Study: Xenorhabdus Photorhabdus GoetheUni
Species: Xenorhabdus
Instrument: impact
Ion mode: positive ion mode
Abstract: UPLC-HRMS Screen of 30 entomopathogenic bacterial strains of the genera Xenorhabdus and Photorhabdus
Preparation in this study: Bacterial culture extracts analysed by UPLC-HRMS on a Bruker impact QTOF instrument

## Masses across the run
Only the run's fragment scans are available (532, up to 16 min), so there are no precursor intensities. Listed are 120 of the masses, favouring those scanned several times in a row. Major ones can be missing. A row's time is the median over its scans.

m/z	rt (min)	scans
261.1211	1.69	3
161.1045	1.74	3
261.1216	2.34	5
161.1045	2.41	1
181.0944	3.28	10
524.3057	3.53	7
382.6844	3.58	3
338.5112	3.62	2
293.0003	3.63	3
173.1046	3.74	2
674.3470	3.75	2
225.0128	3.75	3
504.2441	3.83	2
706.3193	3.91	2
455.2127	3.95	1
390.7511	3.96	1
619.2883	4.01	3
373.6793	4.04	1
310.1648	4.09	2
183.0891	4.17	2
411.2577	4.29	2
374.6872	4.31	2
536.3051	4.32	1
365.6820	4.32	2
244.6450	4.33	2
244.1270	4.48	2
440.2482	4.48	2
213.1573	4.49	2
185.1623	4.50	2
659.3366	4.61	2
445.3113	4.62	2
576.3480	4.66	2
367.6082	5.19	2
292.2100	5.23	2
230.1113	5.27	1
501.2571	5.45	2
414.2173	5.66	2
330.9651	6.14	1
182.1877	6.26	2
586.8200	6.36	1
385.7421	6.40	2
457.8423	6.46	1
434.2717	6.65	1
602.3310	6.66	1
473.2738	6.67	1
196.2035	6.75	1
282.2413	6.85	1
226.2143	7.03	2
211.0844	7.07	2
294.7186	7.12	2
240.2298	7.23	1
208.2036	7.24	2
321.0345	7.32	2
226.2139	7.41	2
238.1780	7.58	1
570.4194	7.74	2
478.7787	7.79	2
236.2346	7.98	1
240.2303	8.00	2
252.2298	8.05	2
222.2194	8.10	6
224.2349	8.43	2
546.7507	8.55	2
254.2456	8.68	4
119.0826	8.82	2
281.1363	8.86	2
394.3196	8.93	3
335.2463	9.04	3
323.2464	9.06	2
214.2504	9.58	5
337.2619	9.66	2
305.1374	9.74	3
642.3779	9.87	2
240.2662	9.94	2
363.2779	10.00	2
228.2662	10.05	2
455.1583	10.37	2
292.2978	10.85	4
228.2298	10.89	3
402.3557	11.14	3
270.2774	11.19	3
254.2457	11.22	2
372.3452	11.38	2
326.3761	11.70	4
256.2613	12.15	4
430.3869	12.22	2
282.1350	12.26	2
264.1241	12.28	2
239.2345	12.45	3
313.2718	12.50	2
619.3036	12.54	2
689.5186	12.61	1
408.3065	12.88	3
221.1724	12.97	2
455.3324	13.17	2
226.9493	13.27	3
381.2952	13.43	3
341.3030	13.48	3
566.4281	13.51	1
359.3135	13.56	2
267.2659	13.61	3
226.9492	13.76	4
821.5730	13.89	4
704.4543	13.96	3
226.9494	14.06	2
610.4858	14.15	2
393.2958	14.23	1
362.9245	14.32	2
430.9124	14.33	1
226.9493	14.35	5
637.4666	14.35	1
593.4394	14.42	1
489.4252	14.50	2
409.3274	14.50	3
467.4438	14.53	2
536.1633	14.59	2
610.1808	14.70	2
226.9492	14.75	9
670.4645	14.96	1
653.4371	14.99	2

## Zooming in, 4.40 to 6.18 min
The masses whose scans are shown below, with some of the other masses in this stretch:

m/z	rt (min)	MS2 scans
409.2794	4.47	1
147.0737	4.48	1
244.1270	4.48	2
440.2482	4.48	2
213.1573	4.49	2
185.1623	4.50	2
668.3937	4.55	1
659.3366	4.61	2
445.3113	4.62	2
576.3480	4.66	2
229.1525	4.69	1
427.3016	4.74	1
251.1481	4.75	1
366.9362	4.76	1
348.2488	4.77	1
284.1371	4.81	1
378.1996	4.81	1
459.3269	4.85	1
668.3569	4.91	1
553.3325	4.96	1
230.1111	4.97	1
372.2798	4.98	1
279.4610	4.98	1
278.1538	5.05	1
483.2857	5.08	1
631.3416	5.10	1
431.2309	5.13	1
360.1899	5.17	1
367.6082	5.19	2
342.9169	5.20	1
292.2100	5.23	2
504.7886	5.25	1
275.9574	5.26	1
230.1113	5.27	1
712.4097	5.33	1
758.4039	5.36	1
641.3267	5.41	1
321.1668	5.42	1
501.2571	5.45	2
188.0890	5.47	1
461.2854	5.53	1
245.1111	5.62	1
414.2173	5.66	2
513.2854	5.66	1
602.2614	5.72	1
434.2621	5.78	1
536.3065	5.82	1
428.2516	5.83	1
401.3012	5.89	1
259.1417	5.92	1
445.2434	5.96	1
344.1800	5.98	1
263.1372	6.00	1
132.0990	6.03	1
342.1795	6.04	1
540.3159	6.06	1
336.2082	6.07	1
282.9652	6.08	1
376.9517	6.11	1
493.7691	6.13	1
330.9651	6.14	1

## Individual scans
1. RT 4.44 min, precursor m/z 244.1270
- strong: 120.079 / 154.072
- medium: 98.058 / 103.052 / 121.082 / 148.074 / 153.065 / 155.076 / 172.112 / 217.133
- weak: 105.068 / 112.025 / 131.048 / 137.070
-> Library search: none. Formula candidates: C10H18N3O4+, score 0.19. Neutral losses: C3H9NO2 to 153.065.

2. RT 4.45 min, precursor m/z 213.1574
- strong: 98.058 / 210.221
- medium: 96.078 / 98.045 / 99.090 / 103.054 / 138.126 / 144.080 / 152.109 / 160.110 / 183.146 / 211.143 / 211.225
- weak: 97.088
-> Best ion formula, uncertain: C11H21N2O2+. This scan alone may not settle the call. Much of the strong signal is not assigned to this ion.

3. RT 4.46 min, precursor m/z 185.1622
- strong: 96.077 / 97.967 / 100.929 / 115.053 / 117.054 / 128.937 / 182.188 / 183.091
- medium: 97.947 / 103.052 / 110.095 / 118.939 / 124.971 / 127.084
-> Best ion formula, uncertain: C10H21N2O+. This scan alone may not settle the call. Much of the strong signal is not assigned to this ion.

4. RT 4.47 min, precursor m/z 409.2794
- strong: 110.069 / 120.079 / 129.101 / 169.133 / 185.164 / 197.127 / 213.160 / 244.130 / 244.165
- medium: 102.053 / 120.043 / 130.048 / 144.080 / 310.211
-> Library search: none. Formula candidates: C21H37N4O4+, score 0.11. Low-mass fragments fit 102.053 C4H8NO2+.

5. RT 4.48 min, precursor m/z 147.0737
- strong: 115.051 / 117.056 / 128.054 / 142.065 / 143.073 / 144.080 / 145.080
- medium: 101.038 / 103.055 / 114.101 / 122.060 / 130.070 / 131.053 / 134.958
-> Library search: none. No formula scored well.

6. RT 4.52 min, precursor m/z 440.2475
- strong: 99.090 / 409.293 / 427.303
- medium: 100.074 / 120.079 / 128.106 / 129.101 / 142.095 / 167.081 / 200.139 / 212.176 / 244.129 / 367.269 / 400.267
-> Composition C20H34N5O6+; not identified further. This scan alone may not settle the call. Much of the strong signal is not assigned to this ion.

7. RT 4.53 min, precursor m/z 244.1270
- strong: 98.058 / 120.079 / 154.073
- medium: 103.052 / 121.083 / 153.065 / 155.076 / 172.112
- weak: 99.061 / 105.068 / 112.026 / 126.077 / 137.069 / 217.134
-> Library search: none. Formula candidates: C10H18N3O4+, score 0.20.

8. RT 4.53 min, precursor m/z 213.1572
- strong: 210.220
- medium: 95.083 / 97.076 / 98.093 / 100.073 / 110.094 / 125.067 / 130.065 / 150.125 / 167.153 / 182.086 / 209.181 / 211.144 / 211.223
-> Best ion formula, uncertain: C11H21N2O2+. This scan alone may not settle the call. Much of the strong signal is not assigned to this ion.

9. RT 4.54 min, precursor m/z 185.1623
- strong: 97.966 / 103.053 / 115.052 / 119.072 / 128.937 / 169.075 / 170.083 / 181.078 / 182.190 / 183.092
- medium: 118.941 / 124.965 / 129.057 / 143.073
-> Best ion formula, uncertain: C10H21N2O+. This scan alone may not settle the call. Much of the strong signal is not assigned to this ion.

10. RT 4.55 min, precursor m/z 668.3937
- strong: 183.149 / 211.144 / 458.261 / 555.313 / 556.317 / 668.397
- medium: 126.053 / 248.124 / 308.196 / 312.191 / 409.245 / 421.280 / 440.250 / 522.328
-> [M+H]+ of C31H53N7O9; a weak lead is CCC(C)C(N)C(=O)N1CCCC1C(=O)N1CCCC1C(=O)NC(CC(C)C)C(=O)NC(C(=O)NC(CCC(N)=O)C(=O)O)C(C)O or something close to it. Class: Polypeptides.
Chance of each structure for C31H53N7O9 [M+H]+:
- CCC(C)C(N)C(=O)N1CCCC1C(=O)N1CCCC1C(=O)NC(CC(C)C)C(=O)NC(C(=O)NC(CCC(N)=O)C(=O)O)C(C)O: 0.37
- CCC(C)C(N)C(=O)N1CCCC1C(=O)N1CCCC1C(=O)NC(C(=O)NC(C(=O)NC(CCC(N)=O)C(=O)O)C(C)O)C(C)CC (in silico): 0.03
- something else: 0.60
Peak assignments:
- m/z 668.397 precursor
- m/z 440.250 C20H34N5O6+
- m/z 409.245 C20H33N4O5+
- m/z 183.149 C10H19N2O+
- m/z 126.053 C6H8NO2+

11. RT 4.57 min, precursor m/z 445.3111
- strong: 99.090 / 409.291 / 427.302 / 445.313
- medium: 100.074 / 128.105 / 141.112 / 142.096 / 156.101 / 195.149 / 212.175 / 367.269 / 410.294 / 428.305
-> Best ion formula, uncertain: C20H41N6O5+. This ion alone may not settle the call.
Peak assignments:
- m/z 445.313 precursor
- m/z 427.302 C20H39N6O4+ (H2O lost)
- m/z 409.291 C20H37N6O3+ (2 H2O lost)
- m/z 367.269 C19H35N4O3+ (CH6N2O2 lost)
- m/z 195.149 C11H19N2O+
- m/z 156.101 C8H14NO2+
- m/z 142.096 C6H12N3O+
- m/z 141.112 C6H13N4+
- m/z 128.105 C7H14NO+
- m/z 100.074 C5H10NO+
- m/z 99.090 C5H11N2+

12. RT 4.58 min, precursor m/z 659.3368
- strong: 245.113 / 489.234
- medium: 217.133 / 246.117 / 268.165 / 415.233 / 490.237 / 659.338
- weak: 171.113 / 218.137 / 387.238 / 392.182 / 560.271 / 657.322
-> Likely CC(NC(=O)C(N)C(C)C)C(=O)N1CCCC1C(=O)NC(Cc1ccccc1)C(=O)N1CCCC1C(=O)NC(CCC(=O)O)C(=O)O or a close isomer (C32H46N6O9, [M+H]+). Class: Carboxylic acids and derivatives.
Peak assignments:
- m/z 659.338 precursor
- m/z 217.133 C13H17N2O+

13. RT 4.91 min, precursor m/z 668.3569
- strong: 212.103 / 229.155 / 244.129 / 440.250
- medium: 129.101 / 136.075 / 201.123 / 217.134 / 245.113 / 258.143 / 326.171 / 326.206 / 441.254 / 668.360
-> Likely formula C30H49N7O10 ([M+H]+, ion C30H50N7O10+).
Peak assignments:
- m/z 668.360 precursor
- m/z 217.134 C13H17N2O+
- m/z 201.123 C9H17N2O3+
- m/z 136.075 C8H10NO+
- m/z 129.101 C6H13N2O+

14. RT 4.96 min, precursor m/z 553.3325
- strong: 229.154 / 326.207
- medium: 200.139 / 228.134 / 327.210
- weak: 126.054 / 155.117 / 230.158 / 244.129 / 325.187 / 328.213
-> [M+H]+ of C26H44N6O7; a weak lead is CCC(C)C(NC(=O)C(N)CC(N)=O)C(=O)N1CCCC1C(=O)N1CCCC1C(=O)NC(CC(C)C)C(=O)O or something close to it. Class: Polypeptides. This scan alone may not settle the call.
Chance of each structure for C26H44N6O7 [M+H]+:
- CCC(C)C(NC(=O)C(N)CC(N)=O)C(=O)N1CCCC1C(=O)N1CCCC1C(=O)NC(CC(C)C)C(=O)O: 0.28
- CCC(C)C(NC(=O)C1CCCN1C(=O)C1CCCN1C(=O)C(NC(=O)C(N)CC(N)=O)C(C)CC)C(=O)O (in silico): 0.08
- something else: 0.64

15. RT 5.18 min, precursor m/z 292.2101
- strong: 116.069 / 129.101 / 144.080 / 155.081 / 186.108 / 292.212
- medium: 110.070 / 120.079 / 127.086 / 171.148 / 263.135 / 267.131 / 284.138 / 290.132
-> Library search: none. No formula scored well. Low-mass fragments fit 116.069 C5H10NO2+.

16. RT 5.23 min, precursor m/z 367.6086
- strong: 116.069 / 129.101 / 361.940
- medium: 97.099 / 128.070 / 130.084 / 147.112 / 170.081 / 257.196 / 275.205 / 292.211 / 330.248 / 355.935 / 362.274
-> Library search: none. No formula scored well. Low-mass fragments fit 116.069 C5H10NO2+, 97.099 C7H13+.

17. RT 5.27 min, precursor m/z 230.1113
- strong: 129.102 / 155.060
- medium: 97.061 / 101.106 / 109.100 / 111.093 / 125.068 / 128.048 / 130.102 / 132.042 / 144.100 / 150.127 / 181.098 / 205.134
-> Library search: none. No formula scored well. Low-mass fragments fit 101.106 C5H13N2+.

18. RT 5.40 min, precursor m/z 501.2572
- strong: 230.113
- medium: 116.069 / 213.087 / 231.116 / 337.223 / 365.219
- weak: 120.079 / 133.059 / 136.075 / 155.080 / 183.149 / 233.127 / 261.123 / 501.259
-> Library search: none. No formula scored well. Low-mass fragments fit 116.069 C5H10NO2+.

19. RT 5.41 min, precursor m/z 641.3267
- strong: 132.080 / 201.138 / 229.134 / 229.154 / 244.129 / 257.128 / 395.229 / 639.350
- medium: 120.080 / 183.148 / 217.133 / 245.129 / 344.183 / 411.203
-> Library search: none. No formula scored well.

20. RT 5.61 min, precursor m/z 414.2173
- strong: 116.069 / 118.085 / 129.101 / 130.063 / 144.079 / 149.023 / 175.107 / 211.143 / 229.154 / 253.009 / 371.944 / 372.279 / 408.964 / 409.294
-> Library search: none. Formula candidates: C26H28N3O2+, score 0.11. Low-mass fragments fit 118.085 C5H12NO2+, 116.069 C5H10NO2+.

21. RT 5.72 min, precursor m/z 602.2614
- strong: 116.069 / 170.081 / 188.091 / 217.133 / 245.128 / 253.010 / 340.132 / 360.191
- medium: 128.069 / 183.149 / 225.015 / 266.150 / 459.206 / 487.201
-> Likely formula C29H39N5O7S ([M+H]+, ion C29H40N5O7S+). Class: Polypeptides. This scan alone may not settle the call.
Chance of each structure for C29H39N5O7S [M+H]+:
- CSCCC(NC(=O)C1CCC(=O)N1)C(=O)N1CCCC1C(=O)NC(Cc1ccccc1)C(=O)N1CCCC1C(=O)O (in silico): 0.19
- something else: 0.81
Peak assignments:
- m/z 183.149 C10H19N2O+
- m/z 170.081 C8H12NO3+
- m/z 128.069 C6H10NO2+
- m/z 116.069 C5H10NO2+

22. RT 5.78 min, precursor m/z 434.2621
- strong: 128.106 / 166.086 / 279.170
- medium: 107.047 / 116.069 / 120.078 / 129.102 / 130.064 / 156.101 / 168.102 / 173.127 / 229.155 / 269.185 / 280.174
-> Likely formula C23H35N3O5 ([M+H]+, ion C23H36N3O5+). Class: Carboxylic acids and derivatives.
Chance of each structure for C23H35N3O5 [M+H]+:
- CC(=O)NC(CC(C)C)C(=O)NC(CC(C)C)C(=O)NC(C=O)Cc1ccc(O)cc1 (in silico): 0.13
- something else: 0.87
Peak assignments:
- m/z 229.155 C16H21O+
- m/z 173.127 C8H17N2O2+
- m/z 168.102 C9H14NO2+
- m/z 166.086 C9H12NO2+
- m/z 156.101 C8H14NO2+
- m/z 130.064 C9H8N+
- m/z 129.102 C6H13N2O+
- m/z 128.106 C7H14NO+
- m/z 120.078 C8H10N+
- m/z 116.069 C5H10NO2+
- m/z 107.047 C7H7O+

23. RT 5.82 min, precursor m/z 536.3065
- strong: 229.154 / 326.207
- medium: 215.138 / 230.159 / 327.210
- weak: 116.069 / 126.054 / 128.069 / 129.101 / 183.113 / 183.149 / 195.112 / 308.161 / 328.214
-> Likely formula C26H41N5O7 ([M+H]+, ion C26H42N5O7+). Class: Polypeptides.
Chance of each structure for C26H41N5O7 [M+H]+:
- CCC(C)C(NC(=O)C1CCCN1C(=O)C1CCCN1C(=O)C(NC(=O)C1CCC(=O)N1)C(C)C)C(=O)O (in silico): 0.10
- CC(C)CC(NC(=O)C1CCCN1C(=O)C1CCCN1C(=O)C(NC(=O)C1CCC(=O)N1)C(C)C)C(=O)O (in silico): 0.06
- something else: 0.84
Peak assignments:
- m/z 308.161 C15H22N3O4+
- m/z 215.138 C10H19N2O3+
- m/z 183.113 C9H15N2O2+
- m/z 129.101 C6H13N2O+
- m/z 128.069 C6H10NO2+
- m/z 116.069 C5H10NO2+

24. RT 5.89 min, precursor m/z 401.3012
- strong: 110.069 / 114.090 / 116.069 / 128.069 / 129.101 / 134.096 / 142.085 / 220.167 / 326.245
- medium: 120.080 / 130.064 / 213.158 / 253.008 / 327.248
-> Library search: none. No formula scored well. Low-mass fragments fit 134.096 C9H12N+, 116.069 C5H10NO2+.

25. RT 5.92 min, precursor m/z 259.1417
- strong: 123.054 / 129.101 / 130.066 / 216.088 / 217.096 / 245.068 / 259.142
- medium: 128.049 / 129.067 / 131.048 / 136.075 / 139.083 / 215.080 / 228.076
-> [M+H]+ of C15H18N2O2, probably lumizinone A, CC(C)Cc1ncc(Cc2ccc(O)cc2)[nH]c1=O.
Chance of each structure for C15H18N2O2 [M+H]+:
- lumizinone A, CC(C)Cc1ncc(Cc2ccc(O)cc2)[nH]c1=O: 0.83
- something else: 0.17
Peak assignments:
- m/z 259.142 precursor
- m/z 217.096 C12H13N2O2+ (C3H6 lost)
- m/z 215.080 C12H11N2O2+ (C3H8 lost)
- m/z 136.075 C8H10NO+ (C7H9NO lost)
- m/z 131.048 C9H7O+ (C6H12N2O lost)
- m/z 129.101 C6H13N2O+ (C9H6O lost)
- m/z 129.067 C10H9+ (C5H10N2O2 lost)
- m/z 128.049 C9H6N+ (C6H13NO2 lost)
- m/z 123.054 C6H7N2O+ (C9H12O lost)

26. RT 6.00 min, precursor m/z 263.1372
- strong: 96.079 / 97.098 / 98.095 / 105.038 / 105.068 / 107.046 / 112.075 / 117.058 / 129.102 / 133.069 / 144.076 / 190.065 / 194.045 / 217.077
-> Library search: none. Formula candidates: C14H19N2O3+, score 0.26. Low-mass fragments fit 129.102 C6H13N2O+, 98.095 C6H12N+.

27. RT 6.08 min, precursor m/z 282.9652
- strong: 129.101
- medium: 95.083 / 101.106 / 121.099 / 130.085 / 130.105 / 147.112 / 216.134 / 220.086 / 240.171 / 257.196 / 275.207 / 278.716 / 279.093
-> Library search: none. No formula scored well.

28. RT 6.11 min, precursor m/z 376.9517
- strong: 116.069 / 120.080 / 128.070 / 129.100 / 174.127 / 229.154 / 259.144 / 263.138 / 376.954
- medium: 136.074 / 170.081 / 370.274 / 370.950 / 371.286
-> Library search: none. No formula scored well. Low-mass fragments fit 116.069 C5H10NO2+.

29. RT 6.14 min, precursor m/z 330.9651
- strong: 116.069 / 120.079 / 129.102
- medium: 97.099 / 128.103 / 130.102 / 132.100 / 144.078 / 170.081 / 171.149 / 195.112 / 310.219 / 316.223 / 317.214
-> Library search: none. No formula scored well. Low-mass fragments fit 116.069 C5H10NO2+, 97.099 C7H13+.

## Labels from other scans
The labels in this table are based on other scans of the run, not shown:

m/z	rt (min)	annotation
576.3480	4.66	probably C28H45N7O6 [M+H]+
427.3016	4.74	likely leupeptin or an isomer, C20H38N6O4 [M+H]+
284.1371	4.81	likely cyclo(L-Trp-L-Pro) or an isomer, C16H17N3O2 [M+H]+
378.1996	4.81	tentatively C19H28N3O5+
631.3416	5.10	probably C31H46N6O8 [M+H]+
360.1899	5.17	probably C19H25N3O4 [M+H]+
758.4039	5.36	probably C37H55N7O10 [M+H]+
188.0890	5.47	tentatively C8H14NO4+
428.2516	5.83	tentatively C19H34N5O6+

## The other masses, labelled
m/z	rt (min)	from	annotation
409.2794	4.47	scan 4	unassigned
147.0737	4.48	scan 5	unassigned
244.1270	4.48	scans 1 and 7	unassigned
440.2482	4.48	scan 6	probably C20H34N5O6+ (the spectrum may be mixed)
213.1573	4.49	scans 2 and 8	tentatively C11H21N2O2+ (the spectrum may be mixed)
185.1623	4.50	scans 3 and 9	tentatively C10H21N2O+ (the spectrum may be mixed)
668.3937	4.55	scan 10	tentatively CCC(C)C(N)C(=O)N1CCCC1C(=O)N1CCCC1C(=O)NC(CC(C)C)C(=O)NC(C(=O)NC(CCC(N)=O)C(=O)O)C(C)O or an isomer, C31H53N7O9 [M+H]+
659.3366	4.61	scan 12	likely CC(NC(=O)C(N)C(C)C)C(=O)N1CCCC1C(=O)NC(Cc1ccccc1)C(=O)N1CCCC1C(=O)NC(CCC(=O)O)C(=O)O or an isomer, C32H46N6O9 [M+H]+
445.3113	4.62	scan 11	tentatively C20H41N6O5+
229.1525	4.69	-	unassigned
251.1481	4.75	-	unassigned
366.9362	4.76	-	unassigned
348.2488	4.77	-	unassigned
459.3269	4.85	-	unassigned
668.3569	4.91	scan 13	probably C30H49N7O10 [M+H]+
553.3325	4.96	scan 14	tentatively CCC(C)C(NC(=O)C(N)CC(N)=O)C(=O)N1CCCC1C(=O)N1CCCC1C(=O)NC(CC(C)C)C(=O)O or an isomer, C26H44N6O7 [M+H]+
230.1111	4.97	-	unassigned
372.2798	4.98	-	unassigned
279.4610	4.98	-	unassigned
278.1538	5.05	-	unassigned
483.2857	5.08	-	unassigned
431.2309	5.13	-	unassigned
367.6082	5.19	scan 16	unassigned
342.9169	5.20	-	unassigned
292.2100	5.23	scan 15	unassigned
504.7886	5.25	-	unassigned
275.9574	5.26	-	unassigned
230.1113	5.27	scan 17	unassigned
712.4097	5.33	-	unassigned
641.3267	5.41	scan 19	unassigned
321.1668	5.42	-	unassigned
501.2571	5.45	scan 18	unassigned
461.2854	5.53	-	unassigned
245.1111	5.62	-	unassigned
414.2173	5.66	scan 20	unassigned
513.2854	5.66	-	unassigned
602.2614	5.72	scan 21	probably C29H39N5O7S [M+H]+
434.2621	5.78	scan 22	probably C23H35N3O5 [M+H]+
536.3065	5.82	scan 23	probably C26H41N5O7 [M+H]+
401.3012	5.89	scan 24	unassigned
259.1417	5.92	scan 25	likely lumizinone A, C15H18N2O2 [M+H]+
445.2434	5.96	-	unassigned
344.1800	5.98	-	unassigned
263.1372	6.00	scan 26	unassigned
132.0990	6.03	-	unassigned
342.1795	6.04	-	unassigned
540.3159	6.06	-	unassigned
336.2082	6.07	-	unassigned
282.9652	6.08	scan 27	unassigned
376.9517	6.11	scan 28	unassigned
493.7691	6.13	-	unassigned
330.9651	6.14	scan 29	unassigned